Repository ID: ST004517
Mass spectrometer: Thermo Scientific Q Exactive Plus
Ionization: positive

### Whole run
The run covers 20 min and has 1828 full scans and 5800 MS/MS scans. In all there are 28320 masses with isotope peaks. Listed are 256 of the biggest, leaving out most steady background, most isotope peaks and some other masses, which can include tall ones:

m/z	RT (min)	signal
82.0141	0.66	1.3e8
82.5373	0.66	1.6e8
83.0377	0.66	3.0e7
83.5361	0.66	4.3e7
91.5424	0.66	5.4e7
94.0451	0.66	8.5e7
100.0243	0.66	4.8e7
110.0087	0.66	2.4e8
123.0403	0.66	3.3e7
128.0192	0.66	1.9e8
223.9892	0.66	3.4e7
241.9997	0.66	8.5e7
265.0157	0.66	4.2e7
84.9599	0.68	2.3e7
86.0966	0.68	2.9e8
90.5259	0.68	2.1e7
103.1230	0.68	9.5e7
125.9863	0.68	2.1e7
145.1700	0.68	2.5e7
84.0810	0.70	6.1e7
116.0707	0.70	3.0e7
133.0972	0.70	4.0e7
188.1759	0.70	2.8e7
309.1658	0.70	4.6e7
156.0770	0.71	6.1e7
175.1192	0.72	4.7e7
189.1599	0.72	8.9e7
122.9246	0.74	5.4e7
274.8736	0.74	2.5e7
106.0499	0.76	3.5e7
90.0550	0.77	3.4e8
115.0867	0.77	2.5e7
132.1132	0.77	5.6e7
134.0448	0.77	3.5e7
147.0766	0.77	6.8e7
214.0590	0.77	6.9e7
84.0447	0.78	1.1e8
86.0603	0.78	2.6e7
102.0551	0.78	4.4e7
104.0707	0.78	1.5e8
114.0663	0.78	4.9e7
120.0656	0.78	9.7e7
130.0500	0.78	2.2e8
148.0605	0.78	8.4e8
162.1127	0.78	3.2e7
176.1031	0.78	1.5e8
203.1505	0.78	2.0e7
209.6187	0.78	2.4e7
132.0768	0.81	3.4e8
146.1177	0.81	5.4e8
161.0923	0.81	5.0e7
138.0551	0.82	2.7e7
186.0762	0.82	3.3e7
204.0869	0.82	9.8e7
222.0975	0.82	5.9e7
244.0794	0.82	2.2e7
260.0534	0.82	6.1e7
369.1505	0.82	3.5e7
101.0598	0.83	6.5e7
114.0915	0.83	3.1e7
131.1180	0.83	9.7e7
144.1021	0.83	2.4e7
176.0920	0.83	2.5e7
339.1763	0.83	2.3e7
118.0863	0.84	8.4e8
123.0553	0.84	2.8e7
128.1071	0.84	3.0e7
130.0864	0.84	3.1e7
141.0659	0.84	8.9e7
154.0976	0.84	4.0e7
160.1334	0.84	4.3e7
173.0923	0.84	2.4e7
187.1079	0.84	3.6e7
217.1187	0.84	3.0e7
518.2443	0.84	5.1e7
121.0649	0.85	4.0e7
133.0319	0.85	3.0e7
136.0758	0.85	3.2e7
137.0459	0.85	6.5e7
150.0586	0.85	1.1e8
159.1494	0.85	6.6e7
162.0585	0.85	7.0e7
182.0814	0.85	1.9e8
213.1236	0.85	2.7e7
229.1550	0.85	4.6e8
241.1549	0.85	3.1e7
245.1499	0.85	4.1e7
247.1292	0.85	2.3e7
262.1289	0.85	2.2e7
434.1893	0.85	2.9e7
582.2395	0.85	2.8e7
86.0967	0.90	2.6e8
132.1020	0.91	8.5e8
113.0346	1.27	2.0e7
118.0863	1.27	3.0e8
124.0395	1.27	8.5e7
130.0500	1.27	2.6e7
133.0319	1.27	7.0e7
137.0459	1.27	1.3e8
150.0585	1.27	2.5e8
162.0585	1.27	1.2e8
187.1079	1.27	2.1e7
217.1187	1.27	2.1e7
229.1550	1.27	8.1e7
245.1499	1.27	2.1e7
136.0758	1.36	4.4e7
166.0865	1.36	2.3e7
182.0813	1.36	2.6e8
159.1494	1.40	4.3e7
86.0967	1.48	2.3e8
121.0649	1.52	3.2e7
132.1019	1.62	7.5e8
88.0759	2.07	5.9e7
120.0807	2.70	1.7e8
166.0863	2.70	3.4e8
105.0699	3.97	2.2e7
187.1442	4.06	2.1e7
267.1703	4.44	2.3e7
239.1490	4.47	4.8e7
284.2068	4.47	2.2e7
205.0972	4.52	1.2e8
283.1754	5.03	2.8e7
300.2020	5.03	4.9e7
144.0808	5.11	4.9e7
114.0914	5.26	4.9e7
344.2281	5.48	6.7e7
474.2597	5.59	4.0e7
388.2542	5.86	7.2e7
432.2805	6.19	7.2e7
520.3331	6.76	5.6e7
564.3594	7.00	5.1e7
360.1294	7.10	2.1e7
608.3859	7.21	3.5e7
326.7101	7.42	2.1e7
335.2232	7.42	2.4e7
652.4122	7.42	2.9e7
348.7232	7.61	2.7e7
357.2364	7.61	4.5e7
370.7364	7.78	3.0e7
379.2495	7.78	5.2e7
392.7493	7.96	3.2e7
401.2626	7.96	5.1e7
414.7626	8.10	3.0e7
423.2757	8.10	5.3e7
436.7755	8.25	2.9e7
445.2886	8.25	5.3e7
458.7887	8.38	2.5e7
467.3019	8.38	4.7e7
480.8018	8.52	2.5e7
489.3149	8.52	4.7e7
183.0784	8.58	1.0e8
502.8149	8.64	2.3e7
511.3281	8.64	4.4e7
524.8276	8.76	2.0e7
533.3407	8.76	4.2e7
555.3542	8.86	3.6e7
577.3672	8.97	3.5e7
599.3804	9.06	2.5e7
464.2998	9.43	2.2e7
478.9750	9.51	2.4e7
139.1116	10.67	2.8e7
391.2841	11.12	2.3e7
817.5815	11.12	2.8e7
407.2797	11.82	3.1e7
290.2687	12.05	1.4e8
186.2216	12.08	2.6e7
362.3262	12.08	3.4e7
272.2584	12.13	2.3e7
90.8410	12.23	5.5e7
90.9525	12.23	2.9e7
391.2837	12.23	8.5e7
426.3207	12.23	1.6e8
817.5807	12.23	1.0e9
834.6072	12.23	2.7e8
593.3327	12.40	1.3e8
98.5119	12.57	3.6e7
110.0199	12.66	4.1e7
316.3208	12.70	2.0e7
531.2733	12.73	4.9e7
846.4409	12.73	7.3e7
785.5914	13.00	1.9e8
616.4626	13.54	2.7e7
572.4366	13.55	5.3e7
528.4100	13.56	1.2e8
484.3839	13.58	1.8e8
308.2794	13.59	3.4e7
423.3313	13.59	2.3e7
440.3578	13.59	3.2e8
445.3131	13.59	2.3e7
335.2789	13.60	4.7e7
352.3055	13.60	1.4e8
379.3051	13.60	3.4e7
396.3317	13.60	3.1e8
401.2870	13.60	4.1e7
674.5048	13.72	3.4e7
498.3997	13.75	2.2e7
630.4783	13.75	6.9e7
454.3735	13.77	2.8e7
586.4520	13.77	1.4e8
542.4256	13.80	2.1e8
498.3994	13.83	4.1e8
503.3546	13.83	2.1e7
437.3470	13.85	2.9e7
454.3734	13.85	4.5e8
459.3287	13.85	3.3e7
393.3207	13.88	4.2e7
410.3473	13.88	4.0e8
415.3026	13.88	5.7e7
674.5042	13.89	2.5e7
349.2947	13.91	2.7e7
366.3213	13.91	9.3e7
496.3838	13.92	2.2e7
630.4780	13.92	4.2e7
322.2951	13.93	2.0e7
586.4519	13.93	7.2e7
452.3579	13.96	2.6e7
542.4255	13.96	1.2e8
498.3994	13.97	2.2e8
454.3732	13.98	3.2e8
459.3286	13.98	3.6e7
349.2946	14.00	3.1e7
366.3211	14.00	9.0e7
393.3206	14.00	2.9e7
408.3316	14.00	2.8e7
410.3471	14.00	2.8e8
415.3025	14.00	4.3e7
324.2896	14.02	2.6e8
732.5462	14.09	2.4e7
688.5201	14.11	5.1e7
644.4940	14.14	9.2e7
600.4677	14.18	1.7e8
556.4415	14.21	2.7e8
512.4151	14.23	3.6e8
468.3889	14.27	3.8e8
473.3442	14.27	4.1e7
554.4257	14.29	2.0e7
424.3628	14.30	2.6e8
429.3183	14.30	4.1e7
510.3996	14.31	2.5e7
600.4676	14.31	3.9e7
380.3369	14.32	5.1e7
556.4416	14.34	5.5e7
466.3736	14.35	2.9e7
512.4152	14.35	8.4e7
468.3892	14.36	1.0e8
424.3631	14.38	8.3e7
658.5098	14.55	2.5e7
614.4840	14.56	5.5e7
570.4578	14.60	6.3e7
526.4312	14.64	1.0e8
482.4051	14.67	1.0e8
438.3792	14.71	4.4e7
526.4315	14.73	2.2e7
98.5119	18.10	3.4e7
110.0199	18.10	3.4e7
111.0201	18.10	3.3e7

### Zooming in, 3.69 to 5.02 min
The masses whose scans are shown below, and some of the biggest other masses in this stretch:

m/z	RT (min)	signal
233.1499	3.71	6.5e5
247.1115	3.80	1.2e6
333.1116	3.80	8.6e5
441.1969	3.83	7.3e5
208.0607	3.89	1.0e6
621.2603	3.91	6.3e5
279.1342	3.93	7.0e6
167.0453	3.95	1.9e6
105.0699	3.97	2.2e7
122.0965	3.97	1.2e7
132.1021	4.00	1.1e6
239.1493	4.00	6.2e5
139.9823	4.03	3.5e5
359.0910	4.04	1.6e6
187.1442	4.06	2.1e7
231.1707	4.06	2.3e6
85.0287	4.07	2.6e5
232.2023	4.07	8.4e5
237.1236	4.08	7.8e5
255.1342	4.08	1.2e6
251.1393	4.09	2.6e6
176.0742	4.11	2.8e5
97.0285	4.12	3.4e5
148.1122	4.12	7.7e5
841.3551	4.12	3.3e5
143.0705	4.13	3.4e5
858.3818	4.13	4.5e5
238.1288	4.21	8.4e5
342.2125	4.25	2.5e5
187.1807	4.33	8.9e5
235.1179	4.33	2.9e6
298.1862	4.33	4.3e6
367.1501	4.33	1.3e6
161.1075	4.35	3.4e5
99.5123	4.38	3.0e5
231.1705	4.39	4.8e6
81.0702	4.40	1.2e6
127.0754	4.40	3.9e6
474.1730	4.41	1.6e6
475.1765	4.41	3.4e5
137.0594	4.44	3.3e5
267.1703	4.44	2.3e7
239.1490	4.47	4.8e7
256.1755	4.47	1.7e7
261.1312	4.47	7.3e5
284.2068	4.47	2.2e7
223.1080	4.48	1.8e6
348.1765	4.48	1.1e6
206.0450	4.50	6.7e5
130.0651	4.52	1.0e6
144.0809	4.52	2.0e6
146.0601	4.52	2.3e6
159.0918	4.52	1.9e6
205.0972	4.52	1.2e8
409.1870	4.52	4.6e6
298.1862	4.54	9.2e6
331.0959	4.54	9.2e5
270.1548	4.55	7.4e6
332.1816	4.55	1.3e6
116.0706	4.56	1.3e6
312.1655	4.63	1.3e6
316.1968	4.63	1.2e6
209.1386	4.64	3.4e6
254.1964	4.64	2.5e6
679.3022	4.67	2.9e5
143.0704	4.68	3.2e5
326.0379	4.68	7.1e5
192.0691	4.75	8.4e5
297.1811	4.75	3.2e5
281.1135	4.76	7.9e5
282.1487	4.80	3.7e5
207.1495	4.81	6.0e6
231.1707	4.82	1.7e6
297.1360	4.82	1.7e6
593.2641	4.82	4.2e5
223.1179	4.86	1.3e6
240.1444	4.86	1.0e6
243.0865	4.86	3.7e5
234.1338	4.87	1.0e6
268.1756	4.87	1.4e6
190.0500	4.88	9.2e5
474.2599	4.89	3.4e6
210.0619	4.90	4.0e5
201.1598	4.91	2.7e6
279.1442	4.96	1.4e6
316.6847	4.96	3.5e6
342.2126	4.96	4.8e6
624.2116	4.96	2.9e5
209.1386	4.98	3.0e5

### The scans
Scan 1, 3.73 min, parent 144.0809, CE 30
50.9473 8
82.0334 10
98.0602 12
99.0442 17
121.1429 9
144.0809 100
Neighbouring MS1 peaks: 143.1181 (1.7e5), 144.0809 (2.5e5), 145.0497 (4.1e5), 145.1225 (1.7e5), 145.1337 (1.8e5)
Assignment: Tentative composition C10H10N+.

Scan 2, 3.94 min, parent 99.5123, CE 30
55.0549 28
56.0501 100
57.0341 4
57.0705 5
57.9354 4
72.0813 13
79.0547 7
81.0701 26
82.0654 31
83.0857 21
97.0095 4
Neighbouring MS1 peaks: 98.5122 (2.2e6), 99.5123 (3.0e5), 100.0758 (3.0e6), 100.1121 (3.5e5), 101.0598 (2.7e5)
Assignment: No confident formula. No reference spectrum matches. The spectrum may be mixed.

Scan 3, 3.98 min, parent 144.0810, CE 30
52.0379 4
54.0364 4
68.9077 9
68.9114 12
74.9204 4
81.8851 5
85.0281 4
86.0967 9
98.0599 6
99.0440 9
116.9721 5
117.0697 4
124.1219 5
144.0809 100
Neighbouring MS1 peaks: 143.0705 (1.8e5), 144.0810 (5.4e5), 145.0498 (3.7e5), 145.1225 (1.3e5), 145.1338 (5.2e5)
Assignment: Mass differences fit HCN to 117.0697. Tentative composition C10H10N+. A better scan would help confirm this.

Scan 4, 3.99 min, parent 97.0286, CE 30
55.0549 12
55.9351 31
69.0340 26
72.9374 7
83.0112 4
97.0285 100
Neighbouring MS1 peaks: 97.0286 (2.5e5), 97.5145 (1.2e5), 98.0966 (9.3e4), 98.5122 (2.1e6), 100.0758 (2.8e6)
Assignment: Mass differences fit CO to 69.0340. Tentative composition C5H5O2+. A better scan would help confirm this. The spectrum may be mixed.

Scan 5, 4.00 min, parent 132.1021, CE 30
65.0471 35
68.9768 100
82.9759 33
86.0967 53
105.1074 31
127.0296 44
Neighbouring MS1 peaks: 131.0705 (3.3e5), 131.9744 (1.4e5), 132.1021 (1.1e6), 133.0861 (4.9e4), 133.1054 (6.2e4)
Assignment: Mass differences fit CH2O2 to 86.0967. Ion C6H14NO2+, likely [M+H]+ of C6H13NO2; structure open. Much of the strong signal is not assigned to this ion.

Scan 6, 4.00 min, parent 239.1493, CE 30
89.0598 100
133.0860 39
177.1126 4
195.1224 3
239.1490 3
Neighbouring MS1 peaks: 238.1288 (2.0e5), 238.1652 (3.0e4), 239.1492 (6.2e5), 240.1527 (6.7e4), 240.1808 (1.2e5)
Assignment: Likely pentaethylene glycol, OCCOCCOCCOCCOCCO (C10H22O6, [M+H]+). Likely class: Organooxygen compounds.
Chance of each structure for C10H22O6 [M+H]+:
  pentaethylene glycol, OCCOCCOCCOCCOCCO (0.90)
  not listed (0.10)

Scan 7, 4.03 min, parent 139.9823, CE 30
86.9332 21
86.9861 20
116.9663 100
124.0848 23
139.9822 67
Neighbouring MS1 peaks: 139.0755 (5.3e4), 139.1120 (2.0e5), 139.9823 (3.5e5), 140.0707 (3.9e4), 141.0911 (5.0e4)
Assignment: Likely inorganic or metal-containing ion.

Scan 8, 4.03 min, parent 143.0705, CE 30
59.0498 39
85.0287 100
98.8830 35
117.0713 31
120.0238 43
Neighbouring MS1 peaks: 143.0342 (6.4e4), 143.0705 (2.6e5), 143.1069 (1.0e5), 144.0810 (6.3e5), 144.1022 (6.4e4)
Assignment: Tentative composition C7H11O3+. The spectrum may be mixed.

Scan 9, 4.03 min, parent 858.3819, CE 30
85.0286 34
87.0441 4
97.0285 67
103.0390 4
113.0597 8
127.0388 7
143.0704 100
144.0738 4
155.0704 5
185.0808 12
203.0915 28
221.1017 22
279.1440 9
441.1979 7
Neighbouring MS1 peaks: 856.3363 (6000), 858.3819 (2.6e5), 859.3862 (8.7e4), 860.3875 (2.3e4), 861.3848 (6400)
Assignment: Peaks explained: 221.1017 C9H17O6+, 203.0915 C9H15O5+, 185.0808 C9H13O4+, 143.0704 C7H11O3+, 97.0285 C5H5O2+, 85.0286 C4H5O2+. Tentative composition C33H64NO24+.

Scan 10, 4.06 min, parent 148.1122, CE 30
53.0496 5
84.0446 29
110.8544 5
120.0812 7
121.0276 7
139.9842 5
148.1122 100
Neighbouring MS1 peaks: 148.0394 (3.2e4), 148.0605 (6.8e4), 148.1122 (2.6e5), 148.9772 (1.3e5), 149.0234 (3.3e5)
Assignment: Mass differences fit C2H4 to 120.0812. Tentative composition C10H14N+. A better scan would help confirm this.

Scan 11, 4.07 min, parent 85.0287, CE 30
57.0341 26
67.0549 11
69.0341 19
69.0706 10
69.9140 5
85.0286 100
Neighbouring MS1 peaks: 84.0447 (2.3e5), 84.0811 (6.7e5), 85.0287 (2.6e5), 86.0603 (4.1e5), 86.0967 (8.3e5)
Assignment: Mass differences fit CO to 57.0341. Ion formula C4H5O2+; adduct and structure open. May be an in-source fragment.

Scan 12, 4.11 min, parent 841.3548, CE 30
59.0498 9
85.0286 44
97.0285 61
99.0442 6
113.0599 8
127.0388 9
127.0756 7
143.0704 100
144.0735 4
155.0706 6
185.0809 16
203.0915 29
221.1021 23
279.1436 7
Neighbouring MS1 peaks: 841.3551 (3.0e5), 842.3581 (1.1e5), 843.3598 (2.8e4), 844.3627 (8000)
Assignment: Low-mass fragments fit 143.0704 C7H11O3+, 113.0599 C6H9O2+, 97.0285 C5H5O2+, 85.0286 C4H5O2+, 59.0498 C3H7O+. No confident formula. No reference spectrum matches.

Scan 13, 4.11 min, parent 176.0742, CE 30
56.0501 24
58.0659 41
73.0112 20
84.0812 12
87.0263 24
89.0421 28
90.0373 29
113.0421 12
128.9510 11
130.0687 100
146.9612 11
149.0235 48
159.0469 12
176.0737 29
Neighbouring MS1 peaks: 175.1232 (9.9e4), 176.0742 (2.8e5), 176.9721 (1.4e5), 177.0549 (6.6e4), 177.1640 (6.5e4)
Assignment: Mass differences fit NH3 to 159.0469, CH2O2 to 130.0687. Ion C7H14NO2S+, likely [M+H]+ of C7H13NO2S; structure open. Likely class: Carboxylic acids and derivatives.
Chance of each structure for C7H13NO2S [M+H]+:
  2,2-dimethyl-1,3-thiazinane-4-carboxylic acid, CC1(C)NC(C(=O)O)CCS1 (0.46)
  2-ethyl-1,3-thiazinane-4-carboxylic acid, CCC1NC(C(=O)O)CCS1 (0.11)
  not listed (0.43)

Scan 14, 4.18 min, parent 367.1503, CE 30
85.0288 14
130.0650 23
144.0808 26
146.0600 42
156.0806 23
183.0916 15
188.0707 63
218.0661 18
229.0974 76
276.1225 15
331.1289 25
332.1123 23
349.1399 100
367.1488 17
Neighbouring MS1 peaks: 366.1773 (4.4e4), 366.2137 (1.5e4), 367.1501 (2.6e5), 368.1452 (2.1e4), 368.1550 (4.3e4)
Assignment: Mass differences fit H2O to 349.1399, H2O + NH3 to 332.1123, 2 H2O to 331.1289. Likely 1-beta-D-Glucopyranosyl-L-tryptophan, NC(Cc1cn(C2OC(CO)C(O)C(O)C2O)c2ccccc12)C(=O)O or a close isomer (C17H22N2O7, [M+H]+).

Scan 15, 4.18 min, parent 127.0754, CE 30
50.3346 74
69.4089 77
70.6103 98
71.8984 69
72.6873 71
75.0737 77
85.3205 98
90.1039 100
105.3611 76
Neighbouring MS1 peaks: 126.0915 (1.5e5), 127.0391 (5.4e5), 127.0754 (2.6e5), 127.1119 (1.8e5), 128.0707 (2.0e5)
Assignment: Tentative composition C7H11O2+. Much of the strong signal is not assigned to this ion. The spectrum may be mixed.

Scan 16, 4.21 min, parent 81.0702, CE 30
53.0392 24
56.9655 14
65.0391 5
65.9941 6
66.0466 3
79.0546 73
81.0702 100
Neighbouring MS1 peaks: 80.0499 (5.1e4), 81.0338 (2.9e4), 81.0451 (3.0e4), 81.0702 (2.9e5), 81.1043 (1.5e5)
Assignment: Mass differences fit C2H4 to 53.0392. Tentative composition C6H9+.

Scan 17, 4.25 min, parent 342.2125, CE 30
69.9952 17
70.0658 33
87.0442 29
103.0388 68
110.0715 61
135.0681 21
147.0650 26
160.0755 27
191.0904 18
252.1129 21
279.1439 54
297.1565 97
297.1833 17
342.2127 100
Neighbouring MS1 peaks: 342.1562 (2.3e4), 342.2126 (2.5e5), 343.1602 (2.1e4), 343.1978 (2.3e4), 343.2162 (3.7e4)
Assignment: Ion formula C14H32NO8+; adduct and structure open. A better scan would help confirm this.

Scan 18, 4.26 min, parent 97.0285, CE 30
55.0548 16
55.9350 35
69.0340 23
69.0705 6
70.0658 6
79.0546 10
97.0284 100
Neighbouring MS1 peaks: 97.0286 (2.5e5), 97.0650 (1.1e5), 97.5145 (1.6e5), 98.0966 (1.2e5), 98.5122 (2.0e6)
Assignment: Mass differences fit CO to 69.0340. Low-mass fragments fit 69.0340 C4H5O+. No confident formula. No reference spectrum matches. The spectrum may be mixed.

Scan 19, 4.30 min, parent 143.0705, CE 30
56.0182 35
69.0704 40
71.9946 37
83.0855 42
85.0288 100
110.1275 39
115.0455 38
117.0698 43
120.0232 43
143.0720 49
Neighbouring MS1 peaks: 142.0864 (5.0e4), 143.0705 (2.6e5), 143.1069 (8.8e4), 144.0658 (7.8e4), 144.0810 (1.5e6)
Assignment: This mass peaks at the same time as that of scan 9, whose fragments include this mass, so it may be a piece formed before the scan. Without that clue: Mass differences fit C2H2O3 to 69.0704. Tentative composition C7H11O3+. A better scan would help confirm this.

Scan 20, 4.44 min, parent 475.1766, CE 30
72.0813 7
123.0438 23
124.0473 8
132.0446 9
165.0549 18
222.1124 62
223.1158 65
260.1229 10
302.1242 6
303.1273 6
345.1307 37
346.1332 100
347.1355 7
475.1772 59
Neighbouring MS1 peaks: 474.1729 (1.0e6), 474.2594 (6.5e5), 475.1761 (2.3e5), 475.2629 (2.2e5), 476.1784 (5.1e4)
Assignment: Mass differences fit C5H7NO3 to 346.1332. Tentative composition C20H24N7O7+. What was isolated is the M+1 isotope of that ion.

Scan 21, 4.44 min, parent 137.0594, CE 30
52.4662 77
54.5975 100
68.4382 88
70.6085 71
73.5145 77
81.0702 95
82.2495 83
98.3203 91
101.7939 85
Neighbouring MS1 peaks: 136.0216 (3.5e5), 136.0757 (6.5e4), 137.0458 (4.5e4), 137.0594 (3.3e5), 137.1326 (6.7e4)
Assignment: Ion formula C8H9O2+; adduct and structure open. May be an in-source fragment. Much of the strong signal is not assigned to this ion.

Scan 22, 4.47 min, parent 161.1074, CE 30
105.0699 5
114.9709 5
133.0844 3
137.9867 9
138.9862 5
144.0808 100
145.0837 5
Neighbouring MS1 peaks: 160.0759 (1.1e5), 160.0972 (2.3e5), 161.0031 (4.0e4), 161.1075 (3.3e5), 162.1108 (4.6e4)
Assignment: Mass differences fit NH3 to 144.0808. Ion C10H13N2+, likely [M+H]+ of C10H12N2; structure open. Likely class: Indoles and derivatives. A better scan would help confirm this.
Chance of each structure for C10H12N2 [M+H]+:
  Tryptamine, NCCc1c[nH]c2ccccc12 (0.27)
  not listed (0.73)

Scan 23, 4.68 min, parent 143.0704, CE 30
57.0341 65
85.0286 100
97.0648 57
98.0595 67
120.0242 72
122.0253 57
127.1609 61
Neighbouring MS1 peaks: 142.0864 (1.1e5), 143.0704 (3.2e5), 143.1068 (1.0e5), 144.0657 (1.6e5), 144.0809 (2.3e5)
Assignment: Mass differences fit CH2O2 to 97.0648. Fragment formulas: 97.0648 C6H9O+, 85.0286 C4H5O2+, 57.0341 C3H5O+. Ion C7H11O3+, likely [M+H]+ of C7H10O3; structure open.

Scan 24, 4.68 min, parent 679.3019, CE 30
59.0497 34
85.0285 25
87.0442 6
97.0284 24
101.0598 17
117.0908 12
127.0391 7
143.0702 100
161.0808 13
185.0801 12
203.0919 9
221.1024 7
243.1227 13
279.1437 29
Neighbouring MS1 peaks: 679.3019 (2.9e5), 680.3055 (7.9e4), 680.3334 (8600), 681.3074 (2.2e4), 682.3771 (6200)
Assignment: Low-mass fragments fit 127.0391 C6H7O3+, 101.0598 C5H9O2+, 97.0284 C5H5O2+, 85.0285 C4H5O2+, 59.0497 C3H7O+. Formula candidates: C27H51O19+, score 0.84. If right, neutral C27H50O19, [M+H]+. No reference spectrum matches.

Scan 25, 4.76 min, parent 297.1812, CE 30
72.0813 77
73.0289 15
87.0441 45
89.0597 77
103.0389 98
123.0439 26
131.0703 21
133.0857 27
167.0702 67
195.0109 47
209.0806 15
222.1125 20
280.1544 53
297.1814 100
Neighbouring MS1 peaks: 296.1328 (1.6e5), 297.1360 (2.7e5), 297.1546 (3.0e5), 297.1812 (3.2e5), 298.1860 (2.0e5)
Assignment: Mass differences fit NH3 to 280.1544. Low-mass fragments fit 131.0703 C6H11O3+, 103.0389 C4H7O3+, 89.0597 C4H9O2+, 87.0441 C4H7O2+, 72.0813 C4H10N+. Commonly read as 89.0597 (polyethylene glycol unit), though other structures fit. No confident formula. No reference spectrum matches. The spectrum may be mixed.

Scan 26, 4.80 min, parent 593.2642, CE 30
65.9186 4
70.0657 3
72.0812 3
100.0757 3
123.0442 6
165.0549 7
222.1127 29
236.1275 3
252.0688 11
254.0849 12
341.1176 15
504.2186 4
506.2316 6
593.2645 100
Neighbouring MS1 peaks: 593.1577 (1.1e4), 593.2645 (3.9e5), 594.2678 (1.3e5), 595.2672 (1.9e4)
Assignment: Low-mass fragments fit 123.0442 C7H7O2+, 100.0757 C5H10NO+, 72.0812 C4H10N+, 70.0657 C4H8N+. No confident formula. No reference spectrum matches.

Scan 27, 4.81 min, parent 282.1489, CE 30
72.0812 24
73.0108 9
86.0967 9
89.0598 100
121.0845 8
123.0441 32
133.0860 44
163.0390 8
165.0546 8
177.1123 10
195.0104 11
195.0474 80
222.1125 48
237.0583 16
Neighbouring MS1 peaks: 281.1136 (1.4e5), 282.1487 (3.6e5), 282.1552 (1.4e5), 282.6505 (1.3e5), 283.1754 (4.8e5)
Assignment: Low-mass fragments fit 123.0441 C7H7O2+, 89.0598 C4H9O2+, 86.0967 C5H12N+, 72.0812 C4H10N+. Commonly read as 89.0598 (polyethylene glycol unit), though other structures fit. No confident formula. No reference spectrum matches.

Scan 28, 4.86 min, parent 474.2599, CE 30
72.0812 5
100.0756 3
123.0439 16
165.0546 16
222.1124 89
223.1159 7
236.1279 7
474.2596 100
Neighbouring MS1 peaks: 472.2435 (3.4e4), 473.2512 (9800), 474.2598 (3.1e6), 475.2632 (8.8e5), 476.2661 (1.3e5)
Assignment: Likely Di-dihydrocaffeoyl spermidine, O=C(CCc1ccc(O)c(O)c1)NCCCCNCCCNC(=O)CCc1ccc(O)c(O)c1 (C25H35N3O6, [M+H]+). Likely class: Phenols.
Chance of each structure for C25H35N3O6 [M+H]+:
  Di-dihydrocaffeoyl spermidine, O=C(CCc1ccc(O)c(O)c1)NCCCCNCCCNC(=O)CCc1ccc(O)c(O)c1 (0.82)
  NCCCCN(CCCNC(=O)CCc1ccc(O)c(O)c1)C(=O)CCc1ccc(O)c(O)c1 (0.06)
  NCCCNCCCCN(C(=O)CCc1ccc(O)c(O)c1)C(=O)CCc1ccc(O)c(O)c1 (0.03)
  NCCCN(CCCCNC(=O)CCc1ccc(O)c(O)c1)C(=O)CCc1ccc(O)c(O)c1 (0.03)
  not listed (0.06)

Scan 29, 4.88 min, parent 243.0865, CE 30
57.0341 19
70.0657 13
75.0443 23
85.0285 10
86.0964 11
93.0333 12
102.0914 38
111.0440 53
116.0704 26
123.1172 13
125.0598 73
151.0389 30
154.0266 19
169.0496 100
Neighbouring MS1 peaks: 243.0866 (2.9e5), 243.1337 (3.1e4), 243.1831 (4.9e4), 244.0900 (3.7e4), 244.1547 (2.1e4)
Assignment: Mass differences fit C5H8O4 to 111.0440. Low-mass fragments fit 125.0598 C7H9O2+, 111.0440 C6H7O2+, 75.0443 C3H7O2+, 70.0657 C4H8N+, 57.0341 C3H5O+. No confident formula. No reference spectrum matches.

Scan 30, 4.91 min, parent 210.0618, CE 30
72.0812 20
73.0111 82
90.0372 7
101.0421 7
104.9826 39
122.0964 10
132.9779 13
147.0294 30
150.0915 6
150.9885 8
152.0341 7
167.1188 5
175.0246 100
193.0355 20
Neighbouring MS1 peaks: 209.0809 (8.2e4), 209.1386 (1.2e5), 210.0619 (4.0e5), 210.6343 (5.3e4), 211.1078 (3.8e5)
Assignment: Mass differences fit NH3 to 193.0355, H2O + NH3 to 175.0246. Peaks explained: 175.0246 C7H11OS2+, 147.0294 C6H11S2+, 104.9826 C3H5S2+, 73.0111 C3H5S+. Tentative composition C7H16NO2S2+.

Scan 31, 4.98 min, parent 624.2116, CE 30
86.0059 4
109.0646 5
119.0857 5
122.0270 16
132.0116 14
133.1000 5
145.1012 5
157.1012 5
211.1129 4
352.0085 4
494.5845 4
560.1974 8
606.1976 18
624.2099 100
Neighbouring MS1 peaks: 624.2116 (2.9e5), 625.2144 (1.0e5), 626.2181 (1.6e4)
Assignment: Mass differences fit CH2O2 + H2O to 560.1974. Low-mass fragments fit 157.1012 C12H13+, 145.1012 C11H13+, 119.0857 C9H11+. No confident formula. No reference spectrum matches.

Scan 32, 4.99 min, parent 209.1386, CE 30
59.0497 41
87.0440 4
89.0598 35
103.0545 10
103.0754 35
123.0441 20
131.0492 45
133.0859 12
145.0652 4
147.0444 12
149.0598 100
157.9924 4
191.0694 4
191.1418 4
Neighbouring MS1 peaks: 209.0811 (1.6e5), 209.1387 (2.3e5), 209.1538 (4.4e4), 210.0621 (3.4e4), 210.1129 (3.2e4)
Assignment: Ion formula C9H21O5+; adduct and structure open. Much of the strong signal is not assigned to this ion. The spectrum may be mixed.

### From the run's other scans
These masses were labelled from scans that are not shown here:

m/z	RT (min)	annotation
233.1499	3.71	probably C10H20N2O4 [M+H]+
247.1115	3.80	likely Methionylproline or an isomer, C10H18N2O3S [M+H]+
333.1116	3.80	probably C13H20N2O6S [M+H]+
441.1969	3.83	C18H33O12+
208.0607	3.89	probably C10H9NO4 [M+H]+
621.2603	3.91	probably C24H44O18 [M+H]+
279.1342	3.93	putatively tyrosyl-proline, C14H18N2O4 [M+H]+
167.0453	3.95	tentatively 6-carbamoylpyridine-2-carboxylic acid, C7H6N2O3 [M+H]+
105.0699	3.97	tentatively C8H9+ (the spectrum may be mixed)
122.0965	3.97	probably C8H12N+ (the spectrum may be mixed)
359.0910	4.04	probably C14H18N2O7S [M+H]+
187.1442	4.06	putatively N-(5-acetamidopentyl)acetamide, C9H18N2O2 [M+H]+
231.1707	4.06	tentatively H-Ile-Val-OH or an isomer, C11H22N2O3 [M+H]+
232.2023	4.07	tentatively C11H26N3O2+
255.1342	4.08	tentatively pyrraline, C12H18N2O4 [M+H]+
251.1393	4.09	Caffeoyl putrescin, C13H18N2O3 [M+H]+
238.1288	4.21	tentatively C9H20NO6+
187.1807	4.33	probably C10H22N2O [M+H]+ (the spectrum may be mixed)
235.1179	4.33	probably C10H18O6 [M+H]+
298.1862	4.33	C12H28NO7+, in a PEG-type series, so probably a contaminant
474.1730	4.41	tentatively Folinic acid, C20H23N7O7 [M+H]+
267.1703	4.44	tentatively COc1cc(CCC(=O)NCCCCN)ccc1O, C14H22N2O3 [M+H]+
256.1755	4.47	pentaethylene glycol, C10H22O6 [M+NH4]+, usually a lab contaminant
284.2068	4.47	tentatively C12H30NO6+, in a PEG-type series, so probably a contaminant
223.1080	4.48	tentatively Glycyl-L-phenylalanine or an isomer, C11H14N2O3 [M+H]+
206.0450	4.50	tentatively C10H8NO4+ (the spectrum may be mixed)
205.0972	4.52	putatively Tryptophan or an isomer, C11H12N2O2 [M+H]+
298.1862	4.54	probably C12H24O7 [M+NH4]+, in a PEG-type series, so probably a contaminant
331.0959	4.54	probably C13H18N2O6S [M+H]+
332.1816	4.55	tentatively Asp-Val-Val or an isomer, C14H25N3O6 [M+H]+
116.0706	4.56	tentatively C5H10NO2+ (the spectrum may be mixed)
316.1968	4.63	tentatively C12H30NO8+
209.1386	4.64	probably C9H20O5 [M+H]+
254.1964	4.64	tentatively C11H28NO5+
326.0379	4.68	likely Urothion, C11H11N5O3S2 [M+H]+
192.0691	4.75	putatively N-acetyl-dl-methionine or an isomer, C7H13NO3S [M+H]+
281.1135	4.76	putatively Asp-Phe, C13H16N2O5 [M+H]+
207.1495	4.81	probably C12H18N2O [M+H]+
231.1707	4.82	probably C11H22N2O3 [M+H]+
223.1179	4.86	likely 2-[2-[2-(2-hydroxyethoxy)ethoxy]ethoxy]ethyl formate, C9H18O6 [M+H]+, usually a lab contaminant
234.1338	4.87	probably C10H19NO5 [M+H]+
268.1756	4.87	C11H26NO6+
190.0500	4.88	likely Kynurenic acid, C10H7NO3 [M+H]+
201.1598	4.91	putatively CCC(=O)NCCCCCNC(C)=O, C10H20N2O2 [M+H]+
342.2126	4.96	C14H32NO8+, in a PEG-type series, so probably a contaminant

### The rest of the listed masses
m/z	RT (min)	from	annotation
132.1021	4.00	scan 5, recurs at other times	probably C6H13NO2 [M+H]+ (the spectrum may be mixed) (perhaps background, or a peak's tail)
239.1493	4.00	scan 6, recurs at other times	likely pentaethylene glycol, C10H22O6 [M+H]+, usually a lab contaminant (perhaps background, or a peak's tail)
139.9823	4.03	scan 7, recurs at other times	probably an inorganic or metal-containing ion (perhaps background, or a peak's tail)
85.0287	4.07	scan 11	probably C4H5O2+
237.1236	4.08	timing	probably [M+H-H2O]+ of the molecule that gives 255.1342 (tentatively pyrraline)
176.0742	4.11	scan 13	probably C7H13NO2S [M+H]+
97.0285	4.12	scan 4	tentatively C5H5O2+ (the spectrum may be mixed)
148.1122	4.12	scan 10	tentatively C10H14N+
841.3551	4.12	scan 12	not assigned
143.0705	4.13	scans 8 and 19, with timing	C7H11O3+, probably an in-source fragment of the molecule that gives 858.3818 (tentatively C33H64NO24+)
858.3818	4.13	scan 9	tentatively C33H64NO24+
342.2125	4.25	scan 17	probably C14H32NO8+
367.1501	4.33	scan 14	likely 1-beta-D-Glucopyranosyl-L-tryptophan or an isomer, C17H22N2O7 [M+H]+
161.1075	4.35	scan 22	probably C10H12N2 [M+H]+
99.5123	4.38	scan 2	not assigned
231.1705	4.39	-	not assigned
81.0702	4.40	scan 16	tentatively C6H9+
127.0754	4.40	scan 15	tentatively C7H11O2+ (the spectrum may be mixed)
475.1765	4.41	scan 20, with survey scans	probably an isotope peak of 474.1730
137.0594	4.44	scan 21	probably C8H9O2+ (the spectrum may be mixed)
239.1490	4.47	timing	probably [M+H]+ of the molecule that gives 256.1755 (pentaethylene glycol), usually a lab contaminant
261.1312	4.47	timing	probably [M+Na]+ of the molecule that gives 256.1755 (pentaethylene glycol), usually a lab contaminant
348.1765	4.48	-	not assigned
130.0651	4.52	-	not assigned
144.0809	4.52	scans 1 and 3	tentatively C10H10N+
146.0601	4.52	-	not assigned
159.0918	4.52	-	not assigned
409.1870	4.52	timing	probably [2M+H]+ of the molecule that gives 205.0972 (putatively Tryptophan or an isomer)
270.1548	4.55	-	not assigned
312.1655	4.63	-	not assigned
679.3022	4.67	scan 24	not assigned
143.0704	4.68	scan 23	probably C7H10O3 [M+H]+
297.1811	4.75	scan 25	not assigned
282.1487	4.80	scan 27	not assigned
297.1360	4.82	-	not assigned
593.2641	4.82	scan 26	not assigned
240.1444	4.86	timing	probably [M+NH4]+ of the molecule that gives 223.1179 (C9H18O6), usually a lab contaminant
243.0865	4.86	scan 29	not assigned
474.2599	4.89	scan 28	likely Di-dihydrocaffeoyl spermidine, C25H35N3O6 [M+H]+
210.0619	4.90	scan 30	tentatively C7H16NO2S2+
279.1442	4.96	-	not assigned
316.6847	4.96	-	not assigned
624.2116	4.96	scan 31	not assigned
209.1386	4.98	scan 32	probably C9H21O5+ (the spectrum may be mixed)

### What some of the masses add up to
- At 4.08 min, 2 masses probably come from one molecule, tentatively pyrraline (C12H18N2O4): 255.1342 [M+H]+ and 237.1236 [M+H-H2O]+.
- At 4.47 min, 3 masses probably come from one molecule, pentaethylene glycol (C10H22O6), usually a lab contaminant: 256.1755 [M+NH4]+, 239.1490 [M+H]+ and 261.1312 [M+Na]+.
- At 4.52 min, 2 masses probably come from one molecule, putatively Tryptophan or an isomer (C11H12N2O2): 205.0972 [M+H]+ and 409.1870 [2M+H]+.
- At 4.86 min, 2 masses probably come from one molecule, likely 2-[2-[2-(2-hydroxyethoxy)ethoxy]ethoxy]ethyl formate (C9H18O6), usually a lab contaminant: 223.1179 [M+H]+ and 240.1444 [M+NH4]+.